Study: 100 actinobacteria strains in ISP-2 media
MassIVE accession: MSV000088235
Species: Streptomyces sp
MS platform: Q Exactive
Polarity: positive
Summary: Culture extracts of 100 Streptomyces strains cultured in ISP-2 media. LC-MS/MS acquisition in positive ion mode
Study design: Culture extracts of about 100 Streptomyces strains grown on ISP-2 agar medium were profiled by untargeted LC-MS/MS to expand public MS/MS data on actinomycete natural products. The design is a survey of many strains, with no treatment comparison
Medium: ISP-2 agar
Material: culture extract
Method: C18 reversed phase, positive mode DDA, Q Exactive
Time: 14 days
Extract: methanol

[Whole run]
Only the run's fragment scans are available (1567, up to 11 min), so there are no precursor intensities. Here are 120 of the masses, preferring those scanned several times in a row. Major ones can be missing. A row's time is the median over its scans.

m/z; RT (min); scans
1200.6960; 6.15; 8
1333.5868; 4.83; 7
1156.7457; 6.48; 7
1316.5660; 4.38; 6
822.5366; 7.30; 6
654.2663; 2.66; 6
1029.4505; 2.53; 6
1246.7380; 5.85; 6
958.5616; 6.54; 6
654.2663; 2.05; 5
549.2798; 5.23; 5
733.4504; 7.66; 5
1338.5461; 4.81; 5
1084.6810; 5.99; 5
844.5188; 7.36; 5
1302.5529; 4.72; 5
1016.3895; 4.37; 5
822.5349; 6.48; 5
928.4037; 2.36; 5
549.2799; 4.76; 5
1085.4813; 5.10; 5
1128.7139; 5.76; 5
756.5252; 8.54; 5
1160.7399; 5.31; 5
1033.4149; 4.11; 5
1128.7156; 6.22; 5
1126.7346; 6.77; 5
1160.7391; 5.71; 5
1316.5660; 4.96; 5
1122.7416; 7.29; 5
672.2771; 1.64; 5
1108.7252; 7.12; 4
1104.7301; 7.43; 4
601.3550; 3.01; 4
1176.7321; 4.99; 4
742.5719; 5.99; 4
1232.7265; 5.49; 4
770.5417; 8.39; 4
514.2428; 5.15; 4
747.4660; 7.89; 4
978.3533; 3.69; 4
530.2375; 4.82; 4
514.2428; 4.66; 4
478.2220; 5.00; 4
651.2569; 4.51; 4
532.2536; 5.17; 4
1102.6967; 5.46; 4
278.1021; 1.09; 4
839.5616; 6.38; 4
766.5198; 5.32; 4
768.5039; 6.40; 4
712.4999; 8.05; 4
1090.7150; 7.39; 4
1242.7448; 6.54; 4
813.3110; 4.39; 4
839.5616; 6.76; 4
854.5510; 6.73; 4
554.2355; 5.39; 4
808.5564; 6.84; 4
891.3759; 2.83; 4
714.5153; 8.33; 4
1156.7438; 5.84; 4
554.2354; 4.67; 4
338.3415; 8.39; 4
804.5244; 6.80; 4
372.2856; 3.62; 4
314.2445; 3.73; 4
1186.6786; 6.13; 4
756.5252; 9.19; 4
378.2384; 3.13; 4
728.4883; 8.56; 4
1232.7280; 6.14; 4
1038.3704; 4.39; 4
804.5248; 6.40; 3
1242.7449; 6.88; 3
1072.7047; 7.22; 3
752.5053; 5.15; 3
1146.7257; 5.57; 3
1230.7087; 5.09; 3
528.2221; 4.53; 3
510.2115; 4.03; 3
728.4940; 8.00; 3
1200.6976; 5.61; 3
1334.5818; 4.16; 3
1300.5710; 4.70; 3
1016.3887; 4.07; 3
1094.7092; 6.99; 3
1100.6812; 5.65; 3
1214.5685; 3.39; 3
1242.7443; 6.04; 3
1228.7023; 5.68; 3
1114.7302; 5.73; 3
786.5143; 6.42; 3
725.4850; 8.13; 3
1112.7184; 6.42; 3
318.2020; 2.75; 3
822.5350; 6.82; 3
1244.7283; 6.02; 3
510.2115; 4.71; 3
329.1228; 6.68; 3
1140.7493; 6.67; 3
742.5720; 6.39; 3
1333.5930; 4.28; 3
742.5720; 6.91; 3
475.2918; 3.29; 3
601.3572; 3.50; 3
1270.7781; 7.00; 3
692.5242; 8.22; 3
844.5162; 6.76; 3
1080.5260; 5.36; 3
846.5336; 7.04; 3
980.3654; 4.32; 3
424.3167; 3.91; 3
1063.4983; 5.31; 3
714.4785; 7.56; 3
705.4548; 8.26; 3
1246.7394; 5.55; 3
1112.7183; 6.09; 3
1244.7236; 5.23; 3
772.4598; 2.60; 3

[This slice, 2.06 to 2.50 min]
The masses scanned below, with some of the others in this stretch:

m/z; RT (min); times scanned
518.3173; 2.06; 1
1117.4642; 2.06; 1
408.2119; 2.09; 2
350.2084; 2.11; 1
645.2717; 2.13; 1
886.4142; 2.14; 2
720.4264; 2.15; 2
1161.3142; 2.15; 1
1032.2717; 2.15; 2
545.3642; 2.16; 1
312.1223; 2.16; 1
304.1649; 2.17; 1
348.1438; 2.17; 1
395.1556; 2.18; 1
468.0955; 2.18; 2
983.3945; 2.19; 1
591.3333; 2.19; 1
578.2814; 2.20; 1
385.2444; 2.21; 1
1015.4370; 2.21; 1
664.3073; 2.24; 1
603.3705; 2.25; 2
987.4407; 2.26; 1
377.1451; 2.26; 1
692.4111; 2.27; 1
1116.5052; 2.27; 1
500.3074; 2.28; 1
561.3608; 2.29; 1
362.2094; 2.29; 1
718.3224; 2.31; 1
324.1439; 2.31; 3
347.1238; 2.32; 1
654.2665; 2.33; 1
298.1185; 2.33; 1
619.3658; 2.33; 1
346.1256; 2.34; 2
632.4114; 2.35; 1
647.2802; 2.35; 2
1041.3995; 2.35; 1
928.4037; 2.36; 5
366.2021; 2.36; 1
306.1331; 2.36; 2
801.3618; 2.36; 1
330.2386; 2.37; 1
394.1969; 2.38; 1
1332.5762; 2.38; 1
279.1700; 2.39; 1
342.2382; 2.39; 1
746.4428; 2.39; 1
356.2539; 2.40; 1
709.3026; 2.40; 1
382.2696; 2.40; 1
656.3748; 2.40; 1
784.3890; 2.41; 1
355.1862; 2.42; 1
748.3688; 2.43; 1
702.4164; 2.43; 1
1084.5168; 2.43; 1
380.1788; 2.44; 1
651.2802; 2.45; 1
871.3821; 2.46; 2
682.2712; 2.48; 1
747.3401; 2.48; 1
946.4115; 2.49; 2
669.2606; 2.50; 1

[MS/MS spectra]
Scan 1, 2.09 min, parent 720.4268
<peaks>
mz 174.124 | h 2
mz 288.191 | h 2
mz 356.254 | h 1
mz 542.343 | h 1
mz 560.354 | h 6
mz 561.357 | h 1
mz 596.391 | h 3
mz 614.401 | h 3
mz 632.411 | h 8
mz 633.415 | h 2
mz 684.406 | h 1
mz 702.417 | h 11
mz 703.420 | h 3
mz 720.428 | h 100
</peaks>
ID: Precursor loses H2O to 702.417, 2 H2O to 684.406. Small ions: 174.124 C7H16N3O2+. Ranked ion formulas (unconfirmed): C34H62N3O13+ 0.44. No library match.

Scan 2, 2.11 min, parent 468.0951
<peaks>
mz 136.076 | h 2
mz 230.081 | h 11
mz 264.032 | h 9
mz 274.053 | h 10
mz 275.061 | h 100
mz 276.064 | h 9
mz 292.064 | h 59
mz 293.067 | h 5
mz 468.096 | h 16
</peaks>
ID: Precursor loses C6H8O6 to 292.064. Ranked ion formulas (unconfirmed): C20H22NO10S+ 0.50. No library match.

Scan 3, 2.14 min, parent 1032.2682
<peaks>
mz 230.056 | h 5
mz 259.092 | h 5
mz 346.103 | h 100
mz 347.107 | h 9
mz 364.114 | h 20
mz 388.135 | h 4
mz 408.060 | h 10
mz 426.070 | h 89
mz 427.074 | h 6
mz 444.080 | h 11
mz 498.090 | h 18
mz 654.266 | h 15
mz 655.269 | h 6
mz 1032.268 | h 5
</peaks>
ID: Likely formula C39H50N7O24P ([M+H]+, ion C39H51N7O24P+). Likely class: Carboxylic acids and derivatives.
Chance of each structure for C39H50N7O24P [M+H]+:
  CC(OP(=O)(O)OCC(O)C(O)C(O)Cn1c2nc(=O)[nH]c(=O)c-2cc2ccc(O)cc21)C(=O)NC(CCC(=O)NC(CCC(=O)NC(CCC(=O)NC(CCC(=O)O)C(=O)O)C(=O)O)C(=O)O)C(=O)O (in silico) 0.16
  not listed 0.84
Fragment ions:
  230.056 C11H8N3O3+
  259.092 C10H15N2O6+
  346.103 C16H16N3O6+
  1032.268 C39H51N7O24P+ precursor

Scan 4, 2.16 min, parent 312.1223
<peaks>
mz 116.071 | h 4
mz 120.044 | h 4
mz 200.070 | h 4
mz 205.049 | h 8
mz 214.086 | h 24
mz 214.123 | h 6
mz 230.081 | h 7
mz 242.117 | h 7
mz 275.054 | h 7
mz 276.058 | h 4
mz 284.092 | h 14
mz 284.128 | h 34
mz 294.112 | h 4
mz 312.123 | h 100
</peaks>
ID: Ion formula probably C18H18NO4+.
Fragment ions:
  116.071 C5H10NO2+
  120.044 C7H6NO+
  200.070 C12H10NO2+
  205.049 C11H9O4+
  214.086 C13H12NO2+ loss of C5H6O2
  214.123 C14H16NO+ loss of C4H2O3
  230.081 C13H12NO3+ loss of C5H6O
  242.117 C15H16NO2+ loss of C3H2O2
  284.092 C16H14NO4+ loss of C2H4
  284.128 C17H18NO3+ loss of CO
  294.112 C18H16NO3+ loss of H2O
  312.123 C18H18NO4+ precursor

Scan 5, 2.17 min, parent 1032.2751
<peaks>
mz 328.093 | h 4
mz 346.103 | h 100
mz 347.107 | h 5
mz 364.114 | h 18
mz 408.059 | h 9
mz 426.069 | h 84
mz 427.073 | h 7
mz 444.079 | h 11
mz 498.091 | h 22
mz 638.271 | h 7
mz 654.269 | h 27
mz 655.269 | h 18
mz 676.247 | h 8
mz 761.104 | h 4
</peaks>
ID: Likely formula C39H50N7O24P ([M+H]+, ion C39H51N7O24P+). Likely class: Carboxylic acids and derivatives.
Chance of each structure for C39H50N7O24P [M+H]+:
  CC(OP(=O)(O)OCC(O)C(O)C(O)Cn1c2nc(=O)[nH]c(=O)c-2cc2ccc(O)cc21)C(=O)NC(CCC(=O)NC(CCC(=O)NC(CCC(=O)NC(CCC(=O)O)C(=O)O)C(=O)O)C(=O)O)C(=O)O (in silico) 0.16
  not listed 0.84

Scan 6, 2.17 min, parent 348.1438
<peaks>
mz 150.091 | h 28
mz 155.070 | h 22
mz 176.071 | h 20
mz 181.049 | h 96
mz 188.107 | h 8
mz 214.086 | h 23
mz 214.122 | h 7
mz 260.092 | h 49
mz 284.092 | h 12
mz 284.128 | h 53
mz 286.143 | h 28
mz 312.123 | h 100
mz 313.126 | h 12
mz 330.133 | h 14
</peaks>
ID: Likely formula C18H21NO6 ([M+H]+, ion C18H22NO6+).
Fragment ions:
  150.091 C9H12NO+
  155.070 C8H11O3+
  176.071 C10H10NO2+
  181.049 C9H9O4+
  188.107 C12H14NO+
  214.086 C13H12NO2+
  214.122 C14H16NO+
  260.092 C14H14NO4+ loss of C4H8O2
  284.092 C16H14NO4+
  284.128 C17H18NO3+ loss of CH2O2 + H2O
  286.143 C17H20NO3+ loss of CH2O3
  312.123 C18H18NO4+ loss of 2 H2O
  330.133 C18H20NO5+ loss of H2O

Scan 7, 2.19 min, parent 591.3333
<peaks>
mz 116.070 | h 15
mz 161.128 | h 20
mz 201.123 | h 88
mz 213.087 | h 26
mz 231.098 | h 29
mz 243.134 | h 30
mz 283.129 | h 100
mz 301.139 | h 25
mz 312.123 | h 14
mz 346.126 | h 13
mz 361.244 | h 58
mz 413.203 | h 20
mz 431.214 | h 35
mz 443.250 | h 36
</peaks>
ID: Likely formula C25H46N6O10 ([M+H]+, ion C25H47N6O10+). A better scan would help confirm this.
Fragment ions:
  116.070 C5H10NO2+
  161.128 C7H17N2O2+
  201.123 C9H17N2O3+
  213.087 C9H13N2O4+
  231.098 C9H15N2O5+
  243.134 C11H19N2O4+
  283.129 C13H19N2O5+
  301.139 C13H21N2O6+
  346.126 C15H22O9+•
  361.244 C16H33N4O5+
  413.203 C18H29N4O7+
  431.214 C18H31N4O8+
  443.250 C20H35N4O7+

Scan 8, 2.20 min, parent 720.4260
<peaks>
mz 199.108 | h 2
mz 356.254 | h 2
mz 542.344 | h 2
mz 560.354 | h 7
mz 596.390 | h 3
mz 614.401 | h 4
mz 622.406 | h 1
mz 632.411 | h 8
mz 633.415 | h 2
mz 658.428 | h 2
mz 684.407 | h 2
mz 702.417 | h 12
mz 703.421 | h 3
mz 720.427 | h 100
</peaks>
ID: Precursor loses H2O to 702.417. Ranked ion formulas (unconfirmed): C34H62N3O13+ 0.19. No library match.

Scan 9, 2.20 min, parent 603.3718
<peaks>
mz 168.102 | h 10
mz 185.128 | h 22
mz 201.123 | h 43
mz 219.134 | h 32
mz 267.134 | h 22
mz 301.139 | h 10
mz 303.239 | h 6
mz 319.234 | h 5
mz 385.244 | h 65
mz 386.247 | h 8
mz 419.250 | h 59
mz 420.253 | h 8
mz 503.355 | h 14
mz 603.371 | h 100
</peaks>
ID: Likely formula C27H50N6O9 ([M+H]+, ion C27H51N6O9+).
Chance of each structure for C27H50N6O9 [M+H]+:
  NCCCCCNC(=O)CCC(=O)N(O)CCCCCNC(=O)CCC(=O)N(O)CCCCCNC(=O)CCC(=O)O (in silico) 0.12
  not listed 0.88
Fragment ions:
  168.102 C9H14NO2+
  185.128 C9H17N2O2+
  201.123 C9H17N2O3+
  219.134 C9H19N2O4+
  267.134 C13H19N2O4+
  301.139 C13H21N2O6+
  303.239 C14H31N4O3+
  319.234 C14H31N4O4+
  385.244 C18H33N4O5+
  419.250 C18H35N4O7+
  503.355 C23H47N6O6+
  603.371 C27H51N6O9+ precursor

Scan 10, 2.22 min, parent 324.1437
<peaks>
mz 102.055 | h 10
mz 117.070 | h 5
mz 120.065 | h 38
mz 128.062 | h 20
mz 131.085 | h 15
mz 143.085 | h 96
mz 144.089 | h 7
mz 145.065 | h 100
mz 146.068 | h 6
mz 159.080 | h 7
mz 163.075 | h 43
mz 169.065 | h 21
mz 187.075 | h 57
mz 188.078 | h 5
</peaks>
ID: Likely formula C16H21NO6 ([M+H]+, ion C16H22NO6+).
Fragment ions:
  102.055 C4H8NO2+
  117.070 C9H9+
  120.065 C4H10NO3+
  128.062 C10H8+•
  131.085 C10H11+
  143.085 C11H11+
  145.065 C10H9O+
  159.080 C11H11O+
  163.075 C10H11O2+
  169.065 C12H9O+
  187.075 C12H11O2+

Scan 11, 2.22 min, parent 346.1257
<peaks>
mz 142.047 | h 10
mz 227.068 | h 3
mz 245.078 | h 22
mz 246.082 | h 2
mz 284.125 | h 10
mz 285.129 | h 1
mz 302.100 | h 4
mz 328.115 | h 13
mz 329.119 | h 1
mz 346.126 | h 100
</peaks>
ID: Appears at about the same time as scan 10, and together they fit one molecule, C16H21NO6, as [M+H]+ there and [M+Na]+ here. The ion is then C16H21NNaO6+.
Fragment ions:
  142.047 C4H9NNaO3+
  227.068 C12H12NaO3+
  245.078 C12H14NaO4+
  284.125 C15H19NNaO3+ loss of CH2O3
  302.100 C14H17NNaO5+ loss of C2H4O
  328.115 C16H19NNaO5+ loss of H2O
  346.126 C16H21NNaO6+ precursor

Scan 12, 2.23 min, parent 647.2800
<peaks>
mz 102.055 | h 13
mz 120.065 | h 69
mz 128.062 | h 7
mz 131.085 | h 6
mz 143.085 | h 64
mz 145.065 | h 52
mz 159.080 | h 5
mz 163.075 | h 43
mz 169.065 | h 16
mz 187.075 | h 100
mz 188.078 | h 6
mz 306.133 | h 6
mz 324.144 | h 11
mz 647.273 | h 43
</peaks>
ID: Comes out with scan 10, and together they fit one molecule, C16H21NO6, as [M+H]+ there and [2M+H]+ here. Without that clue: Ion formula probably C31H40N6NaO8+. Another ion of the same compound would help confirm this.
Fragment ions:
  102.055 C4H8NO2+
  120.065 C4H10NO3+
  131.085 C10H11+
  143.085 C11H11+
  145.065 C10H9O+
  159.080 C11H11O+
  163.075 C10H11O2+
  169.065 C12H9O+
  187.075 C12H11O2+
  647.273 C31H40N6NaO8+ precursor

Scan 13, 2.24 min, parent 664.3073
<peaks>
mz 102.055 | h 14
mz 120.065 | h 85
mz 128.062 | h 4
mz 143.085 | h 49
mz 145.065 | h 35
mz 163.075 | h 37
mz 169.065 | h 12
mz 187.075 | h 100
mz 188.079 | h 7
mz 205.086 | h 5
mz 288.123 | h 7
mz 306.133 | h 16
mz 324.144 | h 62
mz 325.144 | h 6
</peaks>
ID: Appears at about the same time as scan 10, and together they fit one molecule, C16H21NO6, as [M+H]+ there and [2M+NH4]+ here. From this scan alone: Small ions: 143.085 C11H11+, 120.065 C4H10NO3+, 102.055 C4H8NO2+. No formula scored well. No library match.

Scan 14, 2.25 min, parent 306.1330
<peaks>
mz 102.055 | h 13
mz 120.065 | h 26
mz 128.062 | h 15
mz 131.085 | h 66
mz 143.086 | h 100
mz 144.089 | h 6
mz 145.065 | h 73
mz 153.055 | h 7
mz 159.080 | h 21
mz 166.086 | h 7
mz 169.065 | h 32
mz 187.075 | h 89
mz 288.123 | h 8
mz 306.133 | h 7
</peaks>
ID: Comes out with scan 10, and the two masses fit one molecule, C16H21NO6, as [M+H]+ there and [M+H-H2O]+ here. That would make the ion C16H20NO5+.
Fragment ions:
  102.055 C4H8NO2+
  120.065 C4H10NO3+
  128.062 C10H8+•
  131.085 C10H11+
  143.086 C11H11+
  145.065 C10H9O+
  153.055 C8H9O3+
  159.080 C11H11O+
  166.086 C9H12NO2+
  169.065 C12H9O+
  187.075 C12H11O2+
  288.123 C16H18NO4+ loss of H2O
  306.133 C16H20NO5+ precursor

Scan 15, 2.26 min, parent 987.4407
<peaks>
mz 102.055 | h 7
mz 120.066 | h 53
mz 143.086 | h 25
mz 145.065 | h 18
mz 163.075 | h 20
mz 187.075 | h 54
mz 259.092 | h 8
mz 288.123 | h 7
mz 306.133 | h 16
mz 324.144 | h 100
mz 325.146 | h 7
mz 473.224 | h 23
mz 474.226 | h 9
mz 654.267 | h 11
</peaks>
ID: Small ions: 143.086 C11H11+, 120.066 C4H10NO3+, 102.055 C4H8NO2+. No formula scored well. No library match.

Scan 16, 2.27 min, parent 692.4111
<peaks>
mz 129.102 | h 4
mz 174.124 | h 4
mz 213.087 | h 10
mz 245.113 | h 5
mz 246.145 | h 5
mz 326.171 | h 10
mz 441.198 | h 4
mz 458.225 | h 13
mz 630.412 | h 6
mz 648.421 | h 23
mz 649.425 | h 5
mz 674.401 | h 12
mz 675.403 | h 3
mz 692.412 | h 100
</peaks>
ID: Precursor loses H2O to 674.401, CO2 to 648.421. Ranked ion formulas (unconfirmed): C36H58N3O10+ 0.66. The first would be C36H57N3O10 as [M+H]+. Assuming C36H58N3O10+: assigned ions: 674.401 C36H56N3O9+, 648.421 C35H58N3O8+, 630.412 C35H56N3O7+, 326.171 C15H24N3O5+, 246.145 C10H20N3O4+, 245.113 C10H17N2O5+, 213.087 C9H13N2O4+, 174.124 C7H16N3O2+, 129.102 C6H13N2O+. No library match.

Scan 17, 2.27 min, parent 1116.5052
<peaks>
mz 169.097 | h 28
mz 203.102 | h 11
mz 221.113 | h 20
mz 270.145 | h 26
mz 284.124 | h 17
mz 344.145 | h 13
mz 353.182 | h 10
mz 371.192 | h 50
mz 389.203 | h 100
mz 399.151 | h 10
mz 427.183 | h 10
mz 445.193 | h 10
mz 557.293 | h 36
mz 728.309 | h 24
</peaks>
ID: Small ions: 169.097 C8H13N2O2+. No formula scored well. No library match.

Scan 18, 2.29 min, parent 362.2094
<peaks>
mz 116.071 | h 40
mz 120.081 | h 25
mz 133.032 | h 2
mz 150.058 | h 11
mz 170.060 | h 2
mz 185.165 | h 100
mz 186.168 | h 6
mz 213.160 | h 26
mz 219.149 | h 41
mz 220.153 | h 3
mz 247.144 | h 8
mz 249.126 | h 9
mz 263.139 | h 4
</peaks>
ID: Likely formula C16H31N3O4S ([M+H]+, ion C16H32N3O4S+).
Fragment ions:
  116.071 C5H10NO2+
  120.081 C8H10N+
  150.058 C5H12NO2S+
  185.165 C10H21N2O+
  213.160 C11H21N2O2+
  219.149 C13H19N2O+
  247.144 C14H19N2O2+
  249.126 C10H21N2O3S+

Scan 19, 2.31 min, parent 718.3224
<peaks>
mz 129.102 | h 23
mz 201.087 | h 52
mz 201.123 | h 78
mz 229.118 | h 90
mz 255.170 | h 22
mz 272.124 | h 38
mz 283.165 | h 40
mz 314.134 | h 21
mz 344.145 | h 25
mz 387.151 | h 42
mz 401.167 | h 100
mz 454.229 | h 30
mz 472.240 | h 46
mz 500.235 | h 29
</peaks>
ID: Small ions: 129.102 C6H13N2O+. No formula scored well. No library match.

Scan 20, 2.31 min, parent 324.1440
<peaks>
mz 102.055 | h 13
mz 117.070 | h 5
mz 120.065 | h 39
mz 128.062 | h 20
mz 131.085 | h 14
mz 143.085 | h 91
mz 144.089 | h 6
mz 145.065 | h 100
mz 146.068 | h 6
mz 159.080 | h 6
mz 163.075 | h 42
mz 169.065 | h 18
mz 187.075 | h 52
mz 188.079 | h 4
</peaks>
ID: Likely formula C16H21NO6 ([M+H]+, ion C16H22NO6+).
Fragment ions:
  102.055 C4H8NO2+
  117.070 C9H9+
  120.065 C4H10NO3+
  128.062 C10H8+•
  131.085 C10H11+
  143.085 C11H11+
  145.065 C10H9O+
  159.080 C11H11O+
  163.075 C10H11O2+
  169.065 C12H9O+
  187.075 C12H11O2+

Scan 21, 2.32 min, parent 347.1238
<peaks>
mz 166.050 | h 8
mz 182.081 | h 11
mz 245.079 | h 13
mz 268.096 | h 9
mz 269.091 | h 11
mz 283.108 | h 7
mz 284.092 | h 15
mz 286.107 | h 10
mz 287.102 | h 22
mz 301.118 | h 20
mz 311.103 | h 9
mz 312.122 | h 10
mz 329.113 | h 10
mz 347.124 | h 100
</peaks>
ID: Ion formula probably C17H19N2O6+.
Fragment ions:
  166.050 C8H8NO3+
  182.081 C9H12NO3+
  268.096 C16H14NO3+ loss of CH5NO3
  269.091 C15H13N2O3+ loss of C2H6O3
  283.108 C16H15N2O3+ loss of CH2O2 + H2O
  284.092 C16H14NO4+ loss of CH5NO2
  286.107 C16H16NO4+ loss of CH3NO2
  287.102 C15H15N2O4+ loss of C2H4O2
  301.118 C16H17N2O4+ loss of CH2O2
  311.103 C17H15N2O4+ loss of 2 H2O
  329.113 C17H17N2O5+ loss of H2O
  347.124 C17H19N2O6+ precursor

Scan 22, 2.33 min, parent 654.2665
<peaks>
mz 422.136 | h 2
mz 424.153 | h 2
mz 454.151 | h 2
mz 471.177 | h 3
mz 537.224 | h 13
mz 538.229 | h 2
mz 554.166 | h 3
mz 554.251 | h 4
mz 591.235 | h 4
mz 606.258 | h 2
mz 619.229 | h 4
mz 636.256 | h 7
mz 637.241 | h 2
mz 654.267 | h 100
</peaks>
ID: Precursor loses NH3 to 637.241, H2O to 636.256, H2O + NH3 to 619.229. No formula scored well. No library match.

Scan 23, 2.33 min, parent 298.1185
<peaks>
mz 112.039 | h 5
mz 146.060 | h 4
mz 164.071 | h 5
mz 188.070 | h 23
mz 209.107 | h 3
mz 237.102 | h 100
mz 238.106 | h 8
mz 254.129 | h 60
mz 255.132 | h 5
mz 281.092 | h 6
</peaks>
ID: Composition C16H16N3O3+; not identified further.
Fragment ions:
  112.039 C5H6NO2+
  146.060 C9H8NO+
  164.071 C9H10NO2+
  188.070 C11H10NO2+
  237.102 C15H13N2O+ loss of CH3NO2
  254.129 C15H16N3O+ loss of CO2
  281.092 C16H13N2O3+ loss of NH3

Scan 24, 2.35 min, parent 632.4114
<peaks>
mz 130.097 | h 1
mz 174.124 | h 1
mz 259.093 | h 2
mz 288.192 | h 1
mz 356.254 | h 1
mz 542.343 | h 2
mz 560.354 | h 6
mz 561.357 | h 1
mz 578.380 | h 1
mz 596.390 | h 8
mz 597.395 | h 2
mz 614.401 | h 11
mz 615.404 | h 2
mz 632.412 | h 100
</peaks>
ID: Precursor loses H2O to 614.401, 2 H2O to 596.390. Ranked ion formulas (unconfirmed): C31H58N3O10+ 0.90. The first would be C31H57N3O10 as [M+H]+. Assuming C31H58N3O10+: assigned ions: 614.401 C31H56N3O9+, 596.390 C31H54N3O8+, 578.380 C31H52N3O7+, 560.354 C27H50N3O9+, 542.343 C27H48N3O8+, 356.254 C18H34N3O4+, 288.192 C13H26N3O4+, 259.093 C10H15N2O6+, 174.124 C7H16N3O2+, 130.097 C5H12N3O+. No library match.

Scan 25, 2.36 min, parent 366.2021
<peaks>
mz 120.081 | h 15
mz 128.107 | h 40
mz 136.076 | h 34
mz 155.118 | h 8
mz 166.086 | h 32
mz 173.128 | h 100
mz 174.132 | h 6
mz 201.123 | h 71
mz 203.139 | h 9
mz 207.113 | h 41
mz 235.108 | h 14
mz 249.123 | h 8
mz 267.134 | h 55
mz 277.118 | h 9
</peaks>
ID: Likely formula C18H27N3O5 ([M+H]+, ion C18H28N3O5+). Likely class: Polypeptides.
Chance of each structure for C18H27N3O5 [M+H]+:
  Val-Thr-Phe, CC(C)C(N)C(=O)NC(C(=O)NC(Cc1ccccc1)C(=O)O)C(C)O 0.44
  not listed 0.56
Fragment ions:
  120.081 C8H10N+
  128.107 C7H14NO+
  136.076 C8H10NO+
  155.118 C8H15N2O+
  166.086 C9H12NO2+
  173.128 C8H17N2O2+
  201.123 C9H17N2O3+
  203.139 C9H19N2O3+
  207.113 C11H15N2O2+
  235.108 C12H15N2O3+
  249.123 C13H17N2O3+
  267.134 C13H19N2O4+ loss of C5H9NO
  277.118 C14H17N2O4+ loss of C4H11NO

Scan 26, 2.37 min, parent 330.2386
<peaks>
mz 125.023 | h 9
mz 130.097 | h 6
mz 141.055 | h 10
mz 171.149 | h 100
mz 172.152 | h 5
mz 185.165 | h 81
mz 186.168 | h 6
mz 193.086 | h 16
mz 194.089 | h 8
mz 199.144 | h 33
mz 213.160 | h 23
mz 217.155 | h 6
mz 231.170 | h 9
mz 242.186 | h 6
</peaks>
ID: Likely formula C16H31N3O4 ([M+H]+, ion C16H32N3O4+).
Chance of each structure for C16H31N3O4 [M+H]+:
  Leu-Val-Val, CC(C)CC(N)C(=O)NC(C(=O)NC(C(=O)O)C(C)C)C(C)C 0.24
  Ile-Val-Val, CCC(C)C(N)C(=O)NC(C(=O)NC(C(=O)O)C(C)C)C(C)C 0.06
  Val-Val-Ile, CCC(C)C(NC(=O)C(NC(=O)C(N)C(C)C)C(C)C)C(=O)O 0.04
  not listed 0.66
Fragment ions:
  125.023 C6H5O3+
  130.097 C5H12N3O+
  141.055 C7H9O3+
  171.149 C9H19N2O+
  185.165 C10H21N2O+
  199.144 C10H19N2O2+
  213.160 C11H21N2O2+
  217.155 C10H21N2O3+
  231.170 C11H23N2O3+ loss of C5H9NO
  242.186 C12H24N3O2+ loss of C4H8O2

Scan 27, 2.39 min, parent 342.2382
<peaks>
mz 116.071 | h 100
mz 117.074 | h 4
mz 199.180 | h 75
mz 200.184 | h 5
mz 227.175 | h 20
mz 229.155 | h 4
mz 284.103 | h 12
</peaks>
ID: Tentatively Ile-Ile-Pro, CCC(C)C(N)C(=O)NC(C(=O)N1CCCC1C(=O)O)C(C)CC or a related isomer (C17H31N3O4, [M+H]+).
Chance of each structure for C17H31N3O4 [M+H]+:
  Ile-Ile-Pro, CCC(C)C(N)C(=O)NC(C(=O)N1CCCC1C(=O)O)C(C)CC 0.10
  Ile-Leu-Pro, CCC(C)C(N)C(=O)NC(CC(C)C)C(=O)N1CCCC1C(=O)O 0.07
  Leu-Leu-Pro, CC(C)CC(N)C(=O)NC(CC(C)C)C(=O)N1CCCC1C(=O)O 0.06
  Leu-Ile-Pro, CCC(C)C(NC(=O)C(N)CC(C)C)C(=O)N1CCCC1C(=O)O 0.06
  not listed 0.71
Fragment ions:
  116.071 C5H10NO2+
  199.180 C11H23N2O+
  227.175 C12H23N2O2+
  229.155 C11H21N2O3+

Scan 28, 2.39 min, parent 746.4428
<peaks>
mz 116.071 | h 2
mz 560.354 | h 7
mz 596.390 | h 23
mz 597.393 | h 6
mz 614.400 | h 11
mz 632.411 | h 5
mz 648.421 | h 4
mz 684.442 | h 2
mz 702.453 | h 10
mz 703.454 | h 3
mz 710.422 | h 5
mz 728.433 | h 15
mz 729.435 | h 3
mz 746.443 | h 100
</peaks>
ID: Precursor loses H2O to 728.433, 2 H2O to 710.422, CO2 to 702.453, C5H8O4 to 614.400. Small ions: 116.071 C5H10NO2+. No formula scored well. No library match.

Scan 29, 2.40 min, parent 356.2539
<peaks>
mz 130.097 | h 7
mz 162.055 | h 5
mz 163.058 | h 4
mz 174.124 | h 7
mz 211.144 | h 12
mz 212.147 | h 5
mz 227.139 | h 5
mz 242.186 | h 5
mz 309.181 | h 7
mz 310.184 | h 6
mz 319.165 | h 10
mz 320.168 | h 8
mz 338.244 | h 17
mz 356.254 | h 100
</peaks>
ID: Precursor loses H2O to 338.244. Small ions: 174.124 C7H16N3O2+, 130.097 C5H12N3O+. No formula scored well. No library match.

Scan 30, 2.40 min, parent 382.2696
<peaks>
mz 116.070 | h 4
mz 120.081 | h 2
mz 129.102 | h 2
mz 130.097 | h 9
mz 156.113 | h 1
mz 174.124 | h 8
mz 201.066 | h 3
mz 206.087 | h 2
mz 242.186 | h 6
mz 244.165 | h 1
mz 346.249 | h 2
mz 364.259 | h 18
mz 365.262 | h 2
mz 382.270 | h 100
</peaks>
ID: Likely formula C20H35N3O4 ([M+H]+, ion C20H36N3O4+).
Fragment ions:
  116.070 C5H10NO2+
  120.081 C8H10N+
  129.102 C6H13N2O+
  130.097 C5H12N3O+
  156.113 C7H14N3O+
  174.124 C7H16N3O2+
  201.066 C11H9N2O2+
  242.186 C12H24N3O2+
  244.165 C11H22N3O3+
  346.249 C20H32N3O2+ loss of 2 H2O
  364.259 C20H34N3O3+ loss of H2O
  382.270 C20H36N3O4+ precursor

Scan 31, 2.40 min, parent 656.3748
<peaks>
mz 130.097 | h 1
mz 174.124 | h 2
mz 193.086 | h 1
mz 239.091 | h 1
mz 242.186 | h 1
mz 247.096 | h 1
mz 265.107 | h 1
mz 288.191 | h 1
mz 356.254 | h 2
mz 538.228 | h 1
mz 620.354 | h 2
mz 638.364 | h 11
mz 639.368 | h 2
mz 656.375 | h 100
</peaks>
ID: Ion C32H54N3O11+; neutral C32H53N3O11, RDBE 8; structure open.
Fragment ions:
  130.097 C5H12N3O+
  174.124 C7H16N3O2+
  193.086 C11H13O3+
  239.091 C12H15O5+
  242.186 C12H24N3O2+
  247.096 C14H15O4+
  265.107 C14H17O5+
  288.191 C13H26N3O4+
  356.254 C18H34N3O4+
  620.354 C32H50N3O9+ loss of 2 H2O
  638.364 C32H52N3O10+ loss of H2O
  656.375 C32H54N3O11+ precursor

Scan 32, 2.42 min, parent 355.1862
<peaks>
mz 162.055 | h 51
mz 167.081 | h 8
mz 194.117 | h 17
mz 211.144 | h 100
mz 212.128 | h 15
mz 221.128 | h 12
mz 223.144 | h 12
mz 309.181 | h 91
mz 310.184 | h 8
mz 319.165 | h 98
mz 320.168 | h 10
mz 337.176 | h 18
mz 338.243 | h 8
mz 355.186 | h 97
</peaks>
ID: Likely formula C17H26N2O6 ([M+H]+, ion C17H27N2O6+).
Chance of each structure for C17H26N2O6 [M+H]+:
  CC(C)CC1C(=O)N2CCCC2C2(O)OC(C(=O)O)(C(C)C)C(=O)N12 0.27
  not listed 0.73
Fragment ions:
  162.055 C9H8NO2+
  167.081 C8H11N2O2+
  194.117 C11H16NO2+
  211.144 C11H19N2O2+
  212.128 C11H18NO3+
  221.128 C12H17N2O2+
  223.144 C12H19N2O2+
  309.181 C16H25N2O4+ loss of CH2O2
  319.165 C17H23N2O4+ loss of 2 H2O
  337.176 C17H25N2O5+ loss of H2O
  355.186 C17H27N2O6+ precursor

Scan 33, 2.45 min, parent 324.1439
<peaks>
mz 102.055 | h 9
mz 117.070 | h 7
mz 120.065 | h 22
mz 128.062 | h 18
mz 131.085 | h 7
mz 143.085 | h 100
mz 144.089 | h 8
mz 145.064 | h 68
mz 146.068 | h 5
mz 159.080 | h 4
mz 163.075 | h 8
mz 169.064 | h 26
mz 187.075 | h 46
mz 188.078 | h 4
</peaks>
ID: Likely formula C16H21NO6 ([M+H]+, ion C16H22NO6+).
Fragment ions:
  102.055 C4H8NO2+
  117.070 C9H9+
  120.065 C4H10NO3+
  128.062 C10H8+•
  131.085 C10H11+
  143.085 C11H11+
  145.064 C10H9O+
  159.080 C11H11O+
  163.075 C10H11O2+
  169.064 C12H9O+
  187.075 C12H11O2+

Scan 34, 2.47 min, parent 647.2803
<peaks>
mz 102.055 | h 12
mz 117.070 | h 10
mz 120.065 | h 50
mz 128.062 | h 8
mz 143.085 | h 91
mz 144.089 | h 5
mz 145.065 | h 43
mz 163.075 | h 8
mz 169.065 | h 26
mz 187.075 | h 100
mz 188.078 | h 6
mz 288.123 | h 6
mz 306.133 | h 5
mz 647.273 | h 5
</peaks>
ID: This mass peaks at the same time as that of scan 10, and the two masses fit one molecule, C16H21NO6, as [M+H]+ there and [2M+H]+ here. Going by this scan only: Ion formula probably C28H44KN6O9+. Another ion of the same compound would help confirm this.
Fragment ions:
  102.055 C4H8NO2+
  117.070 C9H9+
  120.065 C4H10NO3+
  143.085 C11H11+
  145.065 C10H9O+
  163.075 C10H11O2+
  169.065 C12H9O+
  187.075 C12H11O2+
  647.273 C28H44KN6O9+ precursor

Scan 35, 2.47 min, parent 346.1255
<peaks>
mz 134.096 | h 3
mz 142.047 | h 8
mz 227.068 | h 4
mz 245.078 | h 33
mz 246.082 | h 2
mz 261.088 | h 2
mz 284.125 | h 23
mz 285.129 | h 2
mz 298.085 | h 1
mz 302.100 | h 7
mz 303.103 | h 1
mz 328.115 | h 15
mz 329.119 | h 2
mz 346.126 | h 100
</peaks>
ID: This mass peaks at the same time as that of scan 10, and together they fit one molecule, C16H21NO6, as [M+H]+ there and [M+Na]+ here. The ion is then C16H21NNaO6+.
Fragment ions:
  134.096 C9H12N+
  142.047 C4H9NNaO3+
  227.068 C12H12NaO3+
  245.078 C12H14NaO4+
  284.125 C15H19NNaO3+ loss of CH2O3
  302.100 C14H17NNaO5+ loss of C2H4O
  328.115 C16H19NNaO5+ loss of H2O
  346.126 C16H21NNaO6+ precursor

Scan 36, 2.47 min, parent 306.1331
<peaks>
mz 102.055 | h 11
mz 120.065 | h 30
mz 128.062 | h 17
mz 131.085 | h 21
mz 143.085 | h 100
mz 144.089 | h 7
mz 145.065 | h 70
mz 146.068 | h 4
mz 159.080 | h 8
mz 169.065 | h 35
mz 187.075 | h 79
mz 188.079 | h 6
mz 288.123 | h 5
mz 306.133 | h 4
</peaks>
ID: This mass peaks at the same time as that of scan 10, and the two masses fit one molecule, C16H21NO6, as [M+H]+ there and [M+H-H2O]+ here. That would make the ion C16H20NO5+.
Fragment ions:
  102.055 C4H8NO2+
  120.065 C4H10NO3+
  128.062 C10H8+•
  131.085 C10H11+
  143.085 C11H11+
  145.065 C10H9O+
  159.080 C11H11O+
  169.065 C12H9O+
  187.075 C12H11O2+
  288.123 C16H18NO4+ loss of H2O
  306.133 C16H20NO5+ precursor

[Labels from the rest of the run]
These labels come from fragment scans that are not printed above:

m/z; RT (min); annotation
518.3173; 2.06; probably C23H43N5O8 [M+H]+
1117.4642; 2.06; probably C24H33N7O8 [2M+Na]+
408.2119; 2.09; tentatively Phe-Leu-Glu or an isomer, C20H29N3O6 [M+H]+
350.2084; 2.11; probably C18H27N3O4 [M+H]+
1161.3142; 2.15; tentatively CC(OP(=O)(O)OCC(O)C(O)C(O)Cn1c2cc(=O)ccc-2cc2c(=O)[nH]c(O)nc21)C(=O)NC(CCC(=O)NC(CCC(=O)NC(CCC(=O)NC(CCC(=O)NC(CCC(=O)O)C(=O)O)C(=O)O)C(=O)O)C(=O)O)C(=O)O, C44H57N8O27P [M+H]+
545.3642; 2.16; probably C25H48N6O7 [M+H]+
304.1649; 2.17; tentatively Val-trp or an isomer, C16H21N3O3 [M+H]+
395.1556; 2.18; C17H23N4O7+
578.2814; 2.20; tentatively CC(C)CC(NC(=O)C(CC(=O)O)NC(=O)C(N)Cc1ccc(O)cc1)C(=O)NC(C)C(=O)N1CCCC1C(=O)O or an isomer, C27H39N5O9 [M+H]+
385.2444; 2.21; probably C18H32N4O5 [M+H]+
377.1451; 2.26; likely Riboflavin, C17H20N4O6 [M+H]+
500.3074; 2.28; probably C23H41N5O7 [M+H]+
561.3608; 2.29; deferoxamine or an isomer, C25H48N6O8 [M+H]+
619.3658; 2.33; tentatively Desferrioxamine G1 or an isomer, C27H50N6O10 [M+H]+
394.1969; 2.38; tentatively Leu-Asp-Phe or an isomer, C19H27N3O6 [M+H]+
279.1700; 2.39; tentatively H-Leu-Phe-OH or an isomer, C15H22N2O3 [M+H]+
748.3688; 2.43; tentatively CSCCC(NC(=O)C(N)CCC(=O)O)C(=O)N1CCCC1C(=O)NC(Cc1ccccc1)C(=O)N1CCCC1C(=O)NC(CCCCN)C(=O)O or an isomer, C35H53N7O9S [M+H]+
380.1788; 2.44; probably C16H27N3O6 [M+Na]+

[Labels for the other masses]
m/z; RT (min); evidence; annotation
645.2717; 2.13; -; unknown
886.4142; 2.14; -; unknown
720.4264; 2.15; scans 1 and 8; unknown
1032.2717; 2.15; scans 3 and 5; probably C39H50N7O24P [M+H]+
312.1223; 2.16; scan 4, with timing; probably [M+H-2H2O]+ of the molecule that gives 348.1438 (C18H21NO6)
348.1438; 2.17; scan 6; probably C18H21NO6 [M+H]+
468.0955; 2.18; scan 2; unknown
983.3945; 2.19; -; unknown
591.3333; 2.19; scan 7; probably C25H46N6O10 [M+H]+
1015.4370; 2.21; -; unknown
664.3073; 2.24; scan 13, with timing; probably [2M+NH4]+ of the molecule that gives 324.1439 (C16H21NO6)
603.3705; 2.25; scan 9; probably C27H50N6O9 [M+H]+
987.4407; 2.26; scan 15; unknown
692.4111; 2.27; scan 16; unknown
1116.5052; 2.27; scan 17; unknown
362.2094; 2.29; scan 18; probably C16H31N3O4S [M+H]+
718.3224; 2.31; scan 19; unknown
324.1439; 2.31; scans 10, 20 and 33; probably C16H21NO6 [M+H]+
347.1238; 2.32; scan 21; tentatively C17H19N2O6+
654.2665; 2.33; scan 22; unknown
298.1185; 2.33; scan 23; C16H16N3O3+
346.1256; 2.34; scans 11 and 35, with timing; probably [M+Na]+ of the molecule that gives 324.1439 (C16H21NO6)
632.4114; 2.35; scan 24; unknown
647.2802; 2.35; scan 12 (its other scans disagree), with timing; tentatively C31H40N6NaO8+, though it may just be [2M+H]+ of the molecule that gives 324.1439 (C16H21NO6)
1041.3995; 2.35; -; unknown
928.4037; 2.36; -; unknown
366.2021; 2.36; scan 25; probably C18H27N3O5 [M+H]+
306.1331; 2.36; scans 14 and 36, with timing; probably [M+H-H2O]+ of the molecule that gives 324.1439 (C16H21NO6)
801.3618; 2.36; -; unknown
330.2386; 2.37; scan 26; probably C16H31N3O4 [M+H]+
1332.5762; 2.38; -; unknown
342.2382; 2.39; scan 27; tentatively Ile-Ile-Pro or an isomer, C17H31N3O4 [M+H]+
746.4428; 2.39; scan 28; unknown
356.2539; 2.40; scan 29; unknown
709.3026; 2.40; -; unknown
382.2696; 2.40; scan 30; probably C20H35N3O4 [M+H]+
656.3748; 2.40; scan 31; C32H54N3O11+
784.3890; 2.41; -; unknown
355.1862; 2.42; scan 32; probably C17H26N2O6 [M+H]+
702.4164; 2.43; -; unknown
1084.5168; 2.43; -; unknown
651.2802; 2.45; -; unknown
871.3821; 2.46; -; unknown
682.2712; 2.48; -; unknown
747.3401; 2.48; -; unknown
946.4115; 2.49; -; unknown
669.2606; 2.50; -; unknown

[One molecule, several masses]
- At 2.17 min, 2 masses probably come from one molecule, C18H21NO6: 348.1438 [M+H]+ and 312.1223 [M+H-2H2O]+.
- At 2.31 min, 4 masses probably come from one molecule, C16H21NO6: 324.1439 [M+H]+, 346.1256 [M+Na]+, 306.1331 [M+H-H2O]+ and 664.3073 [2M+NH4]+.